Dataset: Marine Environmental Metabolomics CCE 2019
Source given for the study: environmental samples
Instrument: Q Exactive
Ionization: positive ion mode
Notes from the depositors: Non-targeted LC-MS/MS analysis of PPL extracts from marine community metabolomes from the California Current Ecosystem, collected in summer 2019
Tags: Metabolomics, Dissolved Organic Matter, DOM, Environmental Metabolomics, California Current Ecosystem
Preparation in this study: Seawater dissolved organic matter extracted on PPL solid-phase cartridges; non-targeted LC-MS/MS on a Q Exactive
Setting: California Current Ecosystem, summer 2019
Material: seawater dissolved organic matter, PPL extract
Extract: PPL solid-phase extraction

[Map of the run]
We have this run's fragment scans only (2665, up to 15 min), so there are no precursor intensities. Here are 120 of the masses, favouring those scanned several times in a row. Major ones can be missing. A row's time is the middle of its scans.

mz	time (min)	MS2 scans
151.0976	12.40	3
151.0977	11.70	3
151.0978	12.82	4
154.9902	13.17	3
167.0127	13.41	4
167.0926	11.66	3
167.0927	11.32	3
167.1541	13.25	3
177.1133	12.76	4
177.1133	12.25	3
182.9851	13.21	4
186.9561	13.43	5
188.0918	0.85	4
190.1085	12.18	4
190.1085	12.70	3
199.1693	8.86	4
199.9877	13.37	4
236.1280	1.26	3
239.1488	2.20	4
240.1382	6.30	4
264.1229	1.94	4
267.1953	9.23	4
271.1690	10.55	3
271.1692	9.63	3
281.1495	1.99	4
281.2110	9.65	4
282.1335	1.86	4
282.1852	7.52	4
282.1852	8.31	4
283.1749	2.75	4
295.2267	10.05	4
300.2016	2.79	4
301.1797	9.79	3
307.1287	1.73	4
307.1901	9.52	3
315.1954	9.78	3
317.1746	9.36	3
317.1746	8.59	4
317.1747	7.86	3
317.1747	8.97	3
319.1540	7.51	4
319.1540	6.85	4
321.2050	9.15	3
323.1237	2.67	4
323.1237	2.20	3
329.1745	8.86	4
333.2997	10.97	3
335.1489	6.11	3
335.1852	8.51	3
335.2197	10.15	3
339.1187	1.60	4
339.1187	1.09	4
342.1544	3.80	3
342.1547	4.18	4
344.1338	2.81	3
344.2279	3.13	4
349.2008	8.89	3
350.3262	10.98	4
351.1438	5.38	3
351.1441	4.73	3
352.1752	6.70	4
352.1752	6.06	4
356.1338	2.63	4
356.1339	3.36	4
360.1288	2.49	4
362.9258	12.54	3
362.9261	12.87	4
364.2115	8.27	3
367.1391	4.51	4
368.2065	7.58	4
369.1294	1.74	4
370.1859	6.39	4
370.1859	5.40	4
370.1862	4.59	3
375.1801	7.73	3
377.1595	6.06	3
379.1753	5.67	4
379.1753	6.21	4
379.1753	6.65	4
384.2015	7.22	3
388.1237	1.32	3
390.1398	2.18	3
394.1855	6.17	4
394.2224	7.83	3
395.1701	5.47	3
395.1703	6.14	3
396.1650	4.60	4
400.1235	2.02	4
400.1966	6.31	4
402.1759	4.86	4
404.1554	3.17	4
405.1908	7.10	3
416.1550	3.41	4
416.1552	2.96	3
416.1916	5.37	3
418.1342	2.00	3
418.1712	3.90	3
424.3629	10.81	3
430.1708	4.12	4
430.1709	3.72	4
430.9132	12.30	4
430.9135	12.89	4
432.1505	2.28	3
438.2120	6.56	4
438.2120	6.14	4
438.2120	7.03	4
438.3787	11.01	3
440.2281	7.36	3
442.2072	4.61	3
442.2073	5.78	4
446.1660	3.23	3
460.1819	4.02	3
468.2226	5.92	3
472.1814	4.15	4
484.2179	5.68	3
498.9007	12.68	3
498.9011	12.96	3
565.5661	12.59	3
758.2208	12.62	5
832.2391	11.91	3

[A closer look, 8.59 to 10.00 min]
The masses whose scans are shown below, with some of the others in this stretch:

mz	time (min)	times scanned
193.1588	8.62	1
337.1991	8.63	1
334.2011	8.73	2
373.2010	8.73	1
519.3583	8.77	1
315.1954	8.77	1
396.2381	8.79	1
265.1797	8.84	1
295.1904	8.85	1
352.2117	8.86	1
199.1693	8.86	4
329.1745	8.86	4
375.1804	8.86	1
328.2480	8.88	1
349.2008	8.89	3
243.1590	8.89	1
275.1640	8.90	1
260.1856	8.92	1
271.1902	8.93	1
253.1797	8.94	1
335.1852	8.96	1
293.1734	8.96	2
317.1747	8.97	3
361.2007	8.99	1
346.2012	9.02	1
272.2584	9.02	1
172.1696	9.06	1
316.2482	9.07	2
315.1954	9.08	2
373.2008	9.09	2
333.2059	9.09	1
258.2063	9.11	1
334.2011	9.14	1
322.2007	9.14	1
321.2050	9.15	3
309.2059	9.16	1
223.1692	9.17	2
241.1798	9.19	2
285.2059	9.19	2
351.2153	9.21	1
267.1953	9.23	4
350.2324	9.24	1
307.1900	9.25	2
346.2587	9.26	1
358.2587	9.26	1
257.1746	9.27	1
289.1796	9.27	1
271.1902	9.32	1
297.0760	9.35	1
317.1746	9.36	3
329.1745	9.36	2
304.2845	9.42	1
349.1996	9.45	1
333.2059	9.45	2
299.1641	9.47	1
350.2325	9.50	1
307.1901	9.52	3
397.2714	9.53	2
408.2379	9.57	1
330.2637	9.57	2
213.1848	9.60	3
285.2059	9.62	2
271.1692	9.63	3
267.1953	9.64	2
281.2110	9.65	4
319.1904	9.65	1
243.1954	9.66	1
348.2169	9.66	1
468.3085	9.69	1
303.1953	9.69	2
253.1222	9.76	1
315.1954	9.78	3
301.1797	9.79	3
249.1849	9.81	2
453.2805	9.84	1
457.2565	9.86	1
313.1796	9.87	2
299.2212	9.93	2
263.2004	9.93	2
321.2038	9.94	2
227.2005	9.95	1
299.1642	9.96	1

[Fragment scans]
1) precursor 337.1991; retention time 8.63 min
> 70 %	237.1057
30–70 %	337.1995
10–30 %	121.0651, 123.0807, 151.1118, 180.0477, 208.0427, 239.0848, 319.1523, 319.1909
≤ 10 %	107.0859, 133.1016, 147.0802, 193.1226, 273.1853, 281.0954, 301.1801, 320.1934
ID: Precursor loses H2O to 319.1909. Small ions: 123.0807 C8H11O+, 121.0651 C8H9O+, 107.0859 C8H11+.

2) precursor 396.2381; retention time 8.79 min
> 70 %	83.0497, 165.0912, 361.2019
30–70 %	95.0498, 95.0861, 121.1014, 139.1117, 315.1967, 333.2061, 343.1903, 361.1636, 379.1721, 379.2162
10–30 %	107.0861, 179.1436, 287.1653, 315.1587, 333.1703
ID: Ion C21H34NO6+, likely [M+NH4]+ of C21H30O6; structure open.
Peak formulas, by exact mass: 361.2019 C21H29O5+ (loss of H2O + NH3) | 343.1903 C21H27O4+ (loss of 2 H2O + NH3) | 333.2061 C20H29O4+ (loss of CH5NO2) | 333.1703 C19H25O5+ | 315.1967 C20H27O3+ | 287.1653 C18H23O3+ | 179.1436 C12H19O+ | 165.0912 C10H13O2+ | 139.1117 C9H15O+ | 121.1014 C9H13+ | 107.0861 C8H11+ | 95.0861 C7H11+ | 95.0498 C6H7O+ | 83.0497 C5H7O+

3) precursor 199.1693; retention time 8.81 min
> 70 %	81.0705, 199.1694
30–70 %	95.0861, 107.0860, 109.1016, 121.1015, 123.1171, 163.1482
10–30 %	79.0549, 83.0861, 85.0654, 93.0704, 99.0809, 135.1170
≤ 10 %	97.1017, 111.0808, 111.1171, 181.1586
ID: Ion formula C12H23O2+; adduct and structure open.
Peak formulas, by exact mass: 199.1694 C12H23O2+ precursor | 181.1586 C12H21O+ (loss of H2O) | 163.1482 C12H19+ (loss of 2 H2O) | 135.1170 C10H15+ | 123.1171 C9H15+ (loss of C3H8O2) | 121.1015 C9H13+ | 111.1171 C8H15+ (loss of C4H8O2) | 111.0808 C7H11O+ (loss of C5H12O) | 109.1016 C8H13+ (loss of C4H10O2) | 107.0860 C8H11+ | 99.0809 C6H11O+ (loss of C6H12O) | 97.1017 C7H13+ (loss of C5H10O2) | 95.0861 C7H11+ (loss of C5H12O2) | 93.0704 C7H9+ | 85.0654 C5H9O+ (loss of C7H14O) | 83.0861 C6H11+ (loss of C6H12O2) | 81.0705 C6H9+ (loss of C6H14O2) | 79.0549 C6H7+

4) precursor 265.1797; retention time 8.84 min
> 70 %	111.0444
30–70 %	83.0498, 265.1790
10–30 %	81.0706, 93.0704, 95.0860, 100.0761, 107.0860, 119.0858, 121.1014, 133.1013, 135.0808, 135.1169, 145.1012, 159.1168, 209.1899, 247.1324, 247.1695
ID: Ion formula C16H25O3+; adduct and structure open.
Peak formulas, by exact mass: 265.1790 C16H25O3+ precursor | 247.1695 C16H23O2+ (loss of H2O) | 209.1899 C14H25O+ (loss of C2O2) | 159.1168 C12H15+ (loss of C4H10O3) | 135.1169 C10H15+ (loss of C6H10O3) | 135.0808 C9H11O+ (loss of C7H14O2) | 121.1014 C9H13+ (loss of C7H12O3) | 119.0858 C9H11+ (loss of C7H14O3) | 111.0444 C6H7O2+ (loss of C10H18O) | 107.0860 C8H11+ (loss of C8H14O3) | 95.0860 C7H11+ (loss of C9H14O3) | 93.0704 C7H9+ (loss of C9H16O3) | 83.0498 C5H7O+ (loss of C11H18O2) | 81.0706 C6H9+ (loss of C10H16O3)

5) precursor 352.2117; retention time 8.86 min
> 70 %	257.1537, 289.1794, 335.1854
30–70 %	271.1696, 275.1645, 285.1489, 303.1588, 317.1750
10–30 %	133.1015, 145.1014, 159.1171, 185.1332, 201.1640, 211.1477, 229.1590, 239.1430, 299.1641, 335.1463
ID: Ion C19H30NO5+, likely [M+NH4]+ of C19H26O5; structure open.
Peak formulas, by exact mass: 335.1854 C19H27O5+ (loss of NH3) | 317.1750 C19H25O4+ (loss of H2O + NH3) | 285.1489 C18H21O3+ | 275.1645 C17H23O3+ (loss of C2H7NO2) | 271.1696 C18H23O2+ | 257.1537 C17H21O2+ | 239.1430 C17H19O+ | 229.1590 C16H21O+ (loss of C3H9NO4) | 201.1640 C15H21+ (loss of C4H9NO5) | 185.1332 C14H17+ (loss of C5H13NO5) | 159.1171 C12H15+ (loss of C7H15NO5)

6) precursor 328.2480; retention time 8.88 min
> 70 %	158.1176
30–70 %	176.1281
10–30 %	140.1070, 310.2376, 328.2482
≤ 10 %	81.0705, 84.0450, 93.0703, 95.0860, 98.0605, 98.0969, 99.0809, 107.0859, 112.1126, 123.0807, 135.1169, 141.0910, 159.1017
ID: [M+H]+ of C18H33NO4; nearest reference CC(C)CC1NC(=O)CCCCCCCC(C)OC(=O)CC1O, or a close isomer.
Peak formulas, by exact mass: 328.2482 C18H34NO4+ precursor | 176.1281 C8H18NO3+ (loss of C10H16O) | 158.1176 C8H16NO2+ (loss of C10H18O2) | 140.1070 C8H14NO+ (loss of C10H20O3) | 135.1169 C10H15+ (loss of C8H19NO4) | 123.0807 C8H11O+ | 112.1126 C7H14N+ | 107.0859 C8H11+

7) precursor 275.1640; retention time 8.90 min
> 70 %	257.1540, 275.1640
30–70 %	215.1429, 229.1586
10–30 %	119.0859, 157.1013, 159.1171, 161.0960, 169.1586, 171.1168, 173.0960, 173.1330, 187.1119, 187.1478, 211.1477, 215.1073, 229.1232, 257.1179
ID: Ion formula C17H23O3+; adduct and structure open.
Peak formulas, by exact mass: 275.1640 C17H23O3+ precursor | 257.1540 C17H21O2+ (loss of H2O) | 229.1586 C16H21O+ (loss of CH2O2) | 229.1232 C15H17O2+ (loss of C2H6O) | 215.1429 C15H19O+ (loss of C2H4O2) | 215.1073 C14H15O2+ (loss of C3H8O) | 187.1119 C13H15O+ (loss of C4H8O2) | 173.1330 C13H17+ (loss of C4H6O3) | 171.1168 C13H15+ (loss of C4H8O3) | 161.0960 C11H13O+ (loss of C6H10O2) | 159.1171 C12H15+ (loss of C5H8O3) | 119.0859 C9H11+ (loss of C8H12O3)

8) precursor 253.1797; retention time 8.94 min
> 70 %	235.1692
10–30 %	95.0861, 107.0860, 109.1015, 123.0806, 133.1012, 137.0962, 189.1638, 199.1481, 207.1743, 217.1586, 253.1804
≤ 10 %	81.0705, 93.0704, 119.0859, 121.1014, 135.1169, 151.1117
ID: Ion formula C15H25O3+; adduct and structure open.
Peak formulas, by exact mass: 253.1804 C15H25O3+ precursor | 235.1692 C15H23O2+ (loss of H2O) | 217.1586 C15H21O+ (loss of 2 H2O) | 207.1743 C14H23O+ (loss of CH2O2) | 199.1481 C15H19+ (loss of 3 H2O) | 189.1638 C14H21+ (loss of CH2O2 + H2O) | 151.1117 C10H15O+ (loss of C5H10O2) | 137.0962 C9H13O+ (loss of C6H12O2) | 135.1169 C10H15+ (loss of C5H10O3) | 123.0806 C8H11O+ (loss of C7H14O2) | 121.1014 C9H13+ (loss of C6H12O3) | 119.0859 C9H11+ (loss of C6H14O3) | 109.1015 C8H13+ (loss of C7H12O3) | 107.0860 C8H11+ (loss of C7H14O3) | 95.0861 C7H11+ (loss of C8H14O3) | 93.0704 C7H9+ (loss of C8H16O3) | 81.0705 C6H9+ (loss of C9H16O3)

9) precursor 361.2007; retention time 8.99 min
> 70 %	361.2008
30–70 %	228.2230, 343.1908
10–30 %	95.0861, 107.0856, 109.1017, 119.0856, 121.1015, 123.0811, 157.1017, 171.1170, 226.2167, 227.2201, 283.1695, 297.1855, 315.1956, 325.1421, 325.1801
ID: Ion formula C21H29O5+; adduct and structure open.
Peak formulas, by exact mass: 361.2008 C21H29O5+ precursor | 343.1908 C21H27O4+ (loss of H2O) | 325.1801 C21H25O3+ (loss of 2 H2O) | 315.1956 C20H27O3+ (loss of CH2O2) | 297.1855 C20H25O2+ (loss of CH2O2 + H2O) | 283.1695 C19H23O2+ (loss of C2H6O3) | 171.1170 C13H15+ (loss of C8H14O5) | 123.0811 C8H11O+ | 121.1015 C9H13+ | 119.0856 C9H11+ | 109.1017 C8H13+ | 107.0856 C8H11+ | 95.0861 C7H11+

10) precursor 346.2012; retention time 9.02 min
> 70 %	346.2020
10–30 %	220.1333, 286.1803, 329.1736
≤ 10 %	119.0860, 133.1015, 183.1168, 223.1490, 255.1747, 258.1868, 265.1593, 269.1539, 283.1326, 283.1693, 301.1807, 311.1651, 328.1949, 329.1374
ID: Ion formula C20H28NO4+; adduct and structure open.
Peak formulas, by exact mass: 346.2020 C20H28NO4+ precursor | 311.1651 C20H23O3+ (loss of H2O + NH3) | 301.1807 C19H25O3+ (loss of CH3NO) | 286.1803 C18H24NO2+ (loss of C2H4O2) | 283.1693 C19H23O2+ (loss of CH5NO2) | 269.1539 C18H21O2+ (loss of C2H7NO2) | 265.1593 C19H21O+ | 258.1868 C17H24NO+ (loss of C3H4O3) | 255.1747 C18H23O+ (loss of C2H5NO3) | 223.1490 C17H19+ (loss of C3H9NO4) | 220.1333 C13H18NO2+ (loss of C7H10O2) | 183.1168 C14H15+ (loss of C6H13NO4) | 119.0860 C9H11+

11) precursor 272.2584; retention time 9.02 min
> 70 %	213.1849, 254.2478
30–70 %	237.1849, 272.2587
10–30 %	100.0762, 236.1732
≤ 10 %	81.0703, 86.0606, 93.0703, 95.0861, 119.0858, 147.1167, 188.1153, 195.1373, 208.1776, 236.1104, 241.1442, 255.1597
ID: Ion formula C16H34NO2+; adduct and structure open.
Peak formulas, by exact mass: 272.2587 C16H34NO2+ precursor | 254.2478 C16H32NO+ (loss of H2O) | 213.1849 C13H25O2+ (loss of C3H9N) | 147.1167 C11H15+ | 100.0762 C5H10NO+ (loss of C11H24O) | 95.0861 C7H11+ | 93.0703 C7H9+ | 86.0606 C4H8NO+ (loss of C12H26O) | 81.0703 C6H9+

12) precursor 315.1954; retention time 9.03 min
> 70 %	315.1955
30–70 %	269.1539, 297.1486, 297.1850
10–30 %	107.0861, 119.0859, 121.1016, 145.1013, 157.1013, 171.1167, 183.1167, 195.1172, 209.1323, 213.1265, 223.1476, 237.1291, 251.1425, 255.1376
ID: Ion formula C20H27O3+; adduct and structure open.
Peak formulas, by exact mass: 315.1955 C20H27O3+ precursor | 297.1850 C20H25O2+ (loss of H2O) | 269.1539 C18H21O2+ (loss of C2H6O) | 237.1291 C17H17O+ | 209.1323 C16H17+ (loss of C4H10O3) | 195.1172 C15H15+ (loss of C5H12O3) | 183.1167 C14H15+ (loss of C6H12O3) | 171.1167 C13H15+ (loss of C7H12O3) | 121.1016 C9H13+ (loss of C11H14O3) | 119.0859 C9H11+ (loss of C11H16O3) | 107.0861 C8H11+

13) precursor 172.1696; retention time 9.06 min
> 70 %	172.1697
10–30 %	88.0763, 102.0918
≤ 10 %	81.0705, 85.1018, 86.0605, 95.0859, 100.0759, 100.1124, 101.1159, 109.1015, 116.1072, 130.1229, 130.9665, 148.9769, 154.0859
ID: Ion C10H22NO+, likely [M+H]+ of C10H21NO; structure open.
Peak formulas, by exact mass: 172.1697 C10H22NO+ precursor | 116.1072 C6H14NO+ (loss of C4H8) | 109.1015 C8H13+ | 102.0918 C5H12NO+ (loss of C5H10) | 88.0763 C4H10NO+ (loss of C6H12) | 85.1018 C6H13+ (loss of C4H9NO)
Structure candidates for C10H21NO [M+H]+, most likely first: 0.12 Decanamide, CCCCCCCCCC(N)=O | 0.07 N,N-Dimethyloctanamide, CCCCCCCC(=O)N(C)C | 0.81 something else

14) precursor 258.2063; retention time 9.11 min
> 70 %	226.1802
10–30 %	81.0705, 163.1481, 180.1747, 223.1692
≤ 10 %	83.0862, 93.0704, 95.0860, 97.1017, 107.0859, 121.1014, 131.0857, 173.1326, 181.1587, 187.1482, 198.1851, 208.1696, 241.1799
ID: Ion formula C14H28NO3+; adduct and structure open.
Peak formulas, by exact mass: 241.1799 C14H25O3+ (loss of NH3) | 226.1802 C13H24NO2+ (loss of CH4O) | 223.1692 C14H23O2+ (loss of H2O + NH3) | 208.1696 C13H22NO+ | 181.1587 C12H21O+ (loss of C2H7NO2) | 180.1747 C12H22N+ (loss of C2H6O3) | 173.1326 C13H17+ | 163.1481 C12H19+ | 121.1014 C9H13+ | 107.0859 C8H11+ | 97.1017 C7H13+ (loss of C7H15NO3) | 95.0860 C7H11+ (loss of C7H17NO3) | 93.0704 C7H9+ | 83.0862 C6H11+ (loss of C8H17NO3) | 81.0705 C6H9+ (loss of C8H19NO3)

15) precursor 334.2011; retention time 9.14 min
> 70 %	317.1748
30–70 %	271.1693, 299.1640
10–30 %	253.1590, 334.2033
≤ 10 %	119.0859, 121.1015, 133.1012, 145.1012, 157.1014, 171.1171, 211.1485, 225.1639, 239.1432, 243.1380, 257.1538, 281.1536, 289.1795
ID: Ion C19H28NO4+, likely [M+NH4]+ of C19H24O4; structure open.
Peak formulas, by exact mass: 334.2033 C19H28NO4+ precursor | 317.1748 C19H25O4+ (loss of NH3) | 281.1536 C19H21O2+ (loss of 2 H2O + NH3) | 271.1693 C18H23O2+ (loss of CH5NO2) | 257.1538 C17H21O2+ (loss of C2H7NO2) | 253.1590 C18H21O+ | 239.1432 C17H19O+ | 225.1639 C17H21+ (loss of C2H7NO4) | 211.1485 C16H19+ (loss of C3H9NO4) | 171.1171 C13H15+ (loss of C6H13NO4) | 121.1015 C9H13+

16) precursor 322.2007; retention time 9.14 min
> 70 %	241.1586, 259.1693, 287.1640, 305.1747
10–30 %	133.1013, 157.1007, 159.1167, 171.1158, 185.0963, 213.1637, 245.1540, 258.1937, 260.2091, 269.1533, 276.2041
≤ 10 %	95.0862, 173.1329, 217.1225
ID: Ion C18H28NO4+, likely [M+NH4]+ of C18H24O4; structure open.
Peak formulas, by exact mass: 305.1747 C18H25O4+ (loss of NH3) | 259.1693 C17H23O2+ (loss of CH5NO2) | 245.1540 C16H21O2+ (loss of C2H7NO2) | 241.1586 C17H21O+ | 217.1225 C14H17O2+ (loss of C4H11NO2) | 213.1637 C16H21+ (loss of C2H7NO4) | 173.1329 C13H17+ (loss of C5H11NO4) | 159.1167 C12H15+ (loss of C6H13NO4) | 95.0862 C7H11+
Structure candidates for C18H24O4 [M+NH4]+, most likely first: 0.12 C=C1CCC(C2CC(=O)OC2=O)C(=O)CCC2C1CC2(C)C | 0.04 CC(C)=C1C(=O)OC2CCC3C(=C(C)C)C(=O)OC3CCC12 | 0.84 something else

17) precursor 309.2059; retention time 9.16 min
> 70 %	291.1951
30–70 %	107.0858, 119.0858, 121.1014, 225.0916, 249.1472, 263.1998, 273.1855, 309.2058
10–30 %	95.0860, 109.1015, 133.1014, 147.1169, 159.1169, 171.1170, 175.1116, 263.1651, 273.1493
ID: Ion formula C18H29O4+; adduct and structure open.
Peak formulas, by exact mass: 309.2058 C18H29O4+ precursor | 273.1855 C18H25O2+ (loss of 2 H2O) | 263.1651 C16H23O3+ (loss of C2H6O) | 175.1116 C12H15O+ (loss of C6H14O3) | 159.1169 C12H15+ (loss of C6H14O4) | 147.1169 C11H15+ (loss of C7H14O4) | 121.1014 C9H13+ (loss of C9H16O4) | 119.0858 C9H11+ (loss of C9H18O4) | 109.1015 C8H13+ | 107.0858 C8H11+ | 95.0860 C7H11+

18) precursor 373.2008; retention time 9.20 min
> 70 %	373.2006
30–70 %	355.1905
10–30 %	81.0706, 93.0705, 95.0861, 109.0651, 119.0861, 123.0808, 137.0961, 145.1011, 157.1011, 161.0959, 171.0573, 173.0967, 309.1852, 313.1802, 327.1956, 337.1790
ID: Ion formula C22H29O5+; adduct and structure open.
Peak formulas, by exact mass: 373.2006 C22H29O5+ precursor | 355.1905 C22H27O4+ (loss of H2O) | 327.1956 C21H27O3+ (loss of CH2O2) | 313.1802 C20H25O3+ (loss of C2H4O2) | 309.1852 C21H25O2+ (loss of CH2O2 + H2O) | 161.0959 C11H13O+ | 137.0961 C9H13O+ | 123.0808 C8H11O+ | 119.0861 C9H11+ | 109.0651 C7H9O+ | 95.0861 C7H11+ | 93.0705 C7H9+ | 81.0706 C6H9+

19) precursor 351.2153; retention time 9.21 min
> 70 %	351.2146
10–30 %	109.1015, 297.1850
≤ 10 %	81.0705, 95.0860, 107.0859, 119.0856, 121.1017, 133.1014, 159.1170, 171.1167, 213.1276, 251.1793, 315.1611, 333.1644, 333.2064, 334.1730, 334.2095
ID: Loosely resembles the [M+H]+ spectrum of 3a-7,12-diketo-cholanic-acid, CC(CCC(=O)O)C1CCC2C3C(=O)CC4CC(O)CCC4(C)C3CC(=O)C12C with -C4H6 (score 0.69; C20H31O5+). Ranked ion formulas (unconfirmed): C20H31O5+ 0.55. If C20H31O5+: fragment formulas: 333.2064 C20H29O4+, 297.1850 C20H25O2+, 171.1167 C13H15+, 159.1170 C12H15+, 121.1017 C9H13+, 119.0856 C9H11+, 109.1015 C8H13+, 107.0859 C8H11+, 95.0860 C7H11+, 81.0705 C6H9+. Precursor loses H2O to 333.2064, 3 H2O to 297.1850.

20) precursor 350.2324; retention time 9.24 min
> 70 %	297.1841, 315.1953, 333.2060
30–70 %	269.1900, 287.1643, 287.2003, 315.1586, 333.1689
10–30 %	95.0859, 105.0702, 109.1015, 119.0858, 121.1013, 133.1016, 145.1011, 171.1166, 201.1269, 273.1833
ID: Ion C20H32NO4+, likely [M+NH4]+ of C20H28O4; structure open.
Peak formulas, by exact mass: 333.2060 C20H29O4+ (loss of NH3) | 287.1643 C18H23O3+ | 269.1900 C19H25O+ | 171.1166 C13H15+ (loss of C7H17NO4) | 121.1013 C9H13+ | 119.0858 C9H11+ | 109.1015 C8H13+ | 105.0702 C8H9+ | 95.0859 C7H11+

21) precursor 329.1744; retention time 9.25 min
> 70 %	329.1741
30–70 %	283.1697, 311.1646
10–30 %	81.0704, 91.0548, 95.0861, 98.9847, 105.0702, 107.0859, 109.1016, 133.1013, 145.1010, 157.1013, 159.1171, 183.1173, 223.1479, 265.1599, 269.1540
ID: Ion formula C20H25O4+; adduct and structure open.
Peak formulas, by exact mass: 329.1741 C20H25O4+ precursor | 311.1646 C20H23O3+ (loss of H2O) | 283.1697 C19H23O2+ (loss of CH2O2) | 269.1540 C18H21O2+ (loss of C2H4O2) | 265.1599 C19H21O+ (loss of CH2O2 + H2O) | 223.1479 C17H19+ (loss of C3H6O4) | 183.1173 C14H15+ (loss of C6H10O4) | 159.1171 C12H15+ (loss of C8H10O4) | 109.1016 C8H13+ | 107.0859 C8H11+ | 105.0702 C8H9+ | 95.0861 C7H11+ | 91.0548 C7H7+ | 81.0704 C6H9+

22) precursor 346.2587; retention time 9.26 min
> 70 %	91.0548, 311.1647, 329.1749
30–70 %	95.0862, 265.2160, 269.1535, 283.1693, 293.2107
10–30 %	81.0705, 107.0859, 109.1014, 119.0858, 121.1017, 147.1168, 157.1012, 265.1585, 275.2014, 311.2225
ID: Ion formula probably C18H36NO5+.

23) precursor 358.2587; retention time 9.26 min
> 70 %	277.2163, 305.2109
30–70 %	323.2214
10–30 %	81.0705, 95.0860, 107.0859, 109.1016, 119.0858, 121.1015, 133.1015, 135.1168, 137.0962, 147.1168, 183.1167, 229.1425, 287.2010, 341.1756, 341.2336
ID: Ion C19H36NO5+, likely [M+NH4]+ of C19H32O5; structure open.
Peak formulas, by exact mass: 341.2336 C19H33O5+ (loss of NH3) | 287.2010 C19H27O2+ | 277.2163 C18H29O2+ | 183.1167 C14H15+ | 147.1168 C11H15+ | 137.0962 C9H13O+ | 135.1168 C10H15+ | 121.1015 C9H13+ | 119.0858 C9H11+ | 109.1016 C8H13+ | 107.0859 C8H11+ | 95.0860 C7H11+ | 81.0705 C6H9+

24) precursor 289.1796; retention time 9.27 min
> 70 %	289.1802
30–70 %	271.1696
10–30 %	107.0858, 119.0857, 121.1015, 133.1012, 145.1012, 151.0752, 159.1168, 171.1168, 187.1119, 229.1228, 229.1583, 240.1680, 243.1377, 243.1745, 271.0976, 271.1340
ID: Ion formula C18H25O3+; adduct and structure open.
Peak formulas, by exact mass: 289.1802 C18H25O3+ precursor | 271.1696 C18H23O2+ (loss of H2O) | 243.1745 C17H23O+ (loss of CH2O2) | 229.1228 C15H17O2+ (loss of C3H8O) | 187.1119 C13H15O+ (loss of C5H10O2) | 171.1168 C13H15+ (loss of C5H10O3) | 159.1168 C12H15+ (loss of C6H10O3) | 151.0752 C9H11O2+ (loss of C9H14O) | 121.1015 C9H13+ (loss of C9H12O3) | 119.0857 C9H11+ (loss of C9H14O3) | 107.0858 C8H11+ (loss of C10H14O3)

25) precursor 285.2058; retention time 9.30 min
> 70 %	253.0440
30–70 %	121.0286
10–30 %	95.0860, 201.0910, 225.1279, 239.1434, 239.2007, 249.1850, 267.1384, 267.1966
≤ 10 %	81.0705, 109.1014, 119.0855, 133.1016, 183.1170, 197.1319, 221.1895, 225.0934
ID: Ion C16H29O4+, likely [M+H]+ of C16H28O4; structure open.

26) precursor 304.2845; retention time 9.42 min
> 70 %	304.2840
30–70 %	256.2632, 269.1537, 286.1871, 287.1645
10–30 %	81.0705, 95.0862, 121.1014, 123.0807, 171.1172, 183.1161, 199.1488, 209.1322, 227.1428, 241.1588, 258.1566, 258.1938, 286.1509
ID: Ion formula probably C17H38NO3+.

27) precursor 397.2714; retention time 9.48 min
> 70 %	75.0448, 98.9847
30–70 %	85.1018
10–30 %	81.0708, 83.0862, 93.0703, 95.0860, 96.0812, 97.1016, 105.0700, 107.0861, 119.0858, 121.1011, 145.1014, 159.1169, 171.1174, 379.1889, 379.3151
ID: Probably LPA O-16:0, C19H41O6P, as [M+H]+.
Peak formulas, by exact mass: 171.1174 C13H15+ | 159.1169 C12H15+ | 121.1011 C9H13+ | 119.0858 C9H11+ | 107.0861 C8H11+ | 105.0700 C8H9+ | 98.9847 H4O4P+ | 97.1016 C7H13+ | 95.0860 C7H11+ | 93.0703 C7H9+ | 85.1018 C6H13+ | 83.0862 C6H11+ | 81.0708 C6H9+ | 75.0448 C3H7O2+

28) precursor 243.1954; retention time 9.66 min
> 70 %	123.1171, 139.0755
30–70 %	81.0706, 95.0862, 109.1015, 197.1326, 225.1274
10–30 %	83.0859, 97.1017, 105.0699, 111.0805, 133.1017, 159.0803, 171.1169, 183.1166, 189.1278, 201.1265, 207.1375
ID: Ion C14H27O3+, likely [M+H]+ of C14H26O3; structure open.

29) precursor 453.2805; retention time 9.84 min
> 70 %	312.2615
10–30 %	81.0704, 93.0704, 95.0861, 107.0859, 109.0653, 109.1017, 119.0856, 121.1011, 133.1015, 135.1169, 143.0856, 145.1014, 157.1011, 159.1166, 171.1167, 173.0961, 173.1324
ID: Ion formula C21H43NO7P+; adduct and structure open. Likely class: Glycerophospholipids. What was isolated is the M+1 isotope of that ion.

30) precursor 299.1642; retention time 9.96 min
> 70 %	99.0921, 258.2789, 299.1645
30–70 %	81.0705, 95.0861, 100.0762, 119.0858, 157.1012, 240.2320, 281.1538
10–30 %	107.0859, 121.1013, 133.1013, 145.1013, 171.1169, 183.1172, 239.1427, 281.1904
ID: Ion formula C19H23O3+; adduct and structure open.
Peak formulas, by exact mass: 299.1645 C19H23O3+ precursor | 281.1538 C19H21O2+ (loss of H2O) | 183.1172 C14H15+ (loss of C5H8O3) | 171.1169 C13H15+ (loss of C6H8O3) | 121.1013 C9H13+ (loss of C10H10O3) | 119.0858 C9H11+ (loss of C10H12O3) | 107.0859 C8H11+ (loss of C11H12O3) | 95.0861 C7H11+ | 81.0705 C6H9+

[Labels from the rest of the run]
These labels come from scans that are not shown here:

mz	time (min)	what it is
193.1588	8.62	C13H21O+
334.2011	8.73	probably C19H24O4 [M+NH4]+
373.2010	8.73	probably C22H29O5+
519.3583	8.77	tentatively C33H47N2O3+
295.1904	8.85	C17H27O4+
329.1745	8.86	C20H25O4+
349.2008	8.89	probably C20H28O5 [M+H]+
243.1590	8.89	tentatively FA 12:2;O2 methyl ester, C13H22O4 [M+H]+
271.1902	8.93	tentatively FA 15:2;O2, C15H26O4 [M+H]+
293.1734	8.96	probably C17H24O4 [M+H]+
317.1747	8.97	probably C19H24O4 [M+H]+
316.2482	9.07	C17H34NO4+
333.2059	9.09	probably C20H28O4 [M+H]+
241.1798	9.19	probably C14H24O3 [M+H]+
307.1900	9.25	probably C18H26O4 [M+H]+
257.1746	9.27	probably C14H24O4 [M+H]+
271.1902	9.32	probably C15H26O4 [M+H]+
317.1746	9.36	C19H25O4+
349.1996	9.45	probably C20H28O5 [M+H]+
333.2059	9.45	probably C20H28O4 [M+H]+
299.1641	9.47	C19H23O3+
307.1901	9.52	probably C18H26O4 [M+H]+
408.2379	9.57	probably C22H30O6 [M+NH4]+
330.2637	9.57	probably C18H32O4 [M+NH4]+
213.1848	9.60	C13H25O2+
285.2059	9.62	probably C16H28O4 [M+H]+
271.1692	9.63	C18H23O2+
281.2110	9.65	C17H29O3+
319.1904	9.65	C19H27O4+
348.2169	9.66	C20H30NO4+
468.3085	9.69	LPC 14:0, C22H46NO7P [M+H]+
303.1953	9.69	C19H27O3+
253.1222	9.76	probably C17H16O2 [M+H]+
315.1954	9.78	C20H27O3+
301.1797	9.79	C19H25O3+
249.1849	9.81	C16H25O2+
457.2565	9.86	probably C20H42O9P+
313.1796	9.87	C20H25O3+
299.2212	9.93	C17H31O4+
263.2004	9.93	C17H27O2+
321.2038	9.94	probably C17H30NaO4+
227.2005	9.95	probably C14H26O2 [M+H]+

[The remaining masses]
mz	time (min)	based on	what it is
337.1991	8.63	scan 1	unknown
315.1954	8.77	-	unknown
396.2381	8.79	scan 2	probably C21H30O6 [M+NH4]+
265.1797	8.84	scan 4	C16H25O3+
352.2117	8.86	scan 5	probably C19H26O5 [M+NH4]+
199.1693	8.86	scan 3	C12H23O2+
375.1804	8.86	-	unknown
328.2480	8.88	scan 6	tentatively CC(C)CC1NC(=O)CCCCCCCC(C)OC(=O)CC1O or an isomer, C18H33NO4 [M+H]+
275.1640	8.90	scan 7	C17H23O3+
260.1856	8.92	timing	probably [M+NH4]+ of the molecule that gives 243.1590 (tentatively FA 12:2;O2 methyl ester)
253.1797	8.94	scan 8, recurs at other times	C15H25O3+ (perhaps background, or a peak's tail)
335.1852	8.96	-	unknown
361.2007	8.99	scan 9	C21H29O5+
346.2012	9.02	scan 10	C20H28NO4+
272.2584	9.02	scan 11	C16H34NO2+
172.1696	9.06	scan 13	probably C10H21NO [M+H]+
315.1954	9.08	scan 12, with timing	probably [M+H-H2O]+ of the molecule that gives 333.2059 (C20H28O4)
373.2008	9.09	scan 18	C22H29O5+
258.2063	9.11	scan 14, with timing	probably [M+NH4]+ of the molecule that gives 241.1798 (C14H24O3)
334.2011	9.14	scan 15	probably C19H24O4 [M+NH4]+
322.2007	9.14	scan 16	probably C18H24O4 [M+NH4]+
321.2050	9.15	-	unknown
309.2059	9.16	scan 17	C18H29O4+
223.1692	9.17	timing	probably [M+H-H2O]+ of the molecule that gives 241.1798 (C14H24O3)
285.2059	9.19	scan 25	probably C16H28O4 [M+H]+
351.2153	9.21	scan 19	unknown
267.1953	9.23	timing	probably [M+H-H2O]+ of the molecule that gives 285.2059 (C16H28O4)
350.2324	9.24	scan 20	probably C20H28O4 [M+NH4]+
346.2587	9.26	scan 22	tentatively C18H36NO5+
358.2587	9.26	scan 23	probably C19H32O5 [M+NH4]+
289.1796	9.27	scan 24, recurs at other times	C18H25O3+ (perhaps background, or a peak's tail)
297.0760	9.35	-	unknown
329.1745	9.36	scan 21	C20H25O4+
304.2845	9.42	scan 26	tentatively C17H38NO3+
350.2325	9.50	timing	probably [M+NH4]+ of the molecule that gives 333.2059 (C20H28O4)
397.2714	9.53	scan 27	likely LPA O-16:0, C19H41O6P [M+H]+
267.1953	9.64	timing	probably [M+H-H2O]+ of the molecule that gives 285.2059 (C16H28O4)
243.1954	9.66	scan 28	probably C14H26O3 [M+H]+
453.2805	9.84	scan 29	perhaps an isotope peak of C21H43NO7P+
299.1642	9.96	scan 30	C19H23O3+

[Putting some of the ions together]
- At 8.89 min, 2 masses probably come from one molecule, tentatively FA 12:2;O2 methyl ester (C13H22O4): 243.1590 [M+H]+ and 260.1856 [M+NH4]+.
- At 9.09 min, 2 masses probably come from one molecule, C20H28O4: 333.2059 [M+H]+ and 315.1954 [M+H-H2O]+.
- At 9.19 min, 3 masses probably come from one molecule, C14H24O3: 241.1798 [M+H]+, 258.2063 [M+NH4]+ and 223.1692 [M+H-H2O]+.
- At 9.19 min, 2 masses probably come from one molecule, C16H28O4: 285.2059 [M+H]+ and 267.1953 [M+H-H2O]+.
- At 9.45 min, 2 masses probably come from one molecule, C20H28O4: 333.2059 [M+H]+ and 350.2325 [M+NH4]+.
- At 9.62 min, 2 masses probably come from one molecule, C16H28O4: 285.2059 [M+H]+ and 267.1953 [M+H-H2O]+.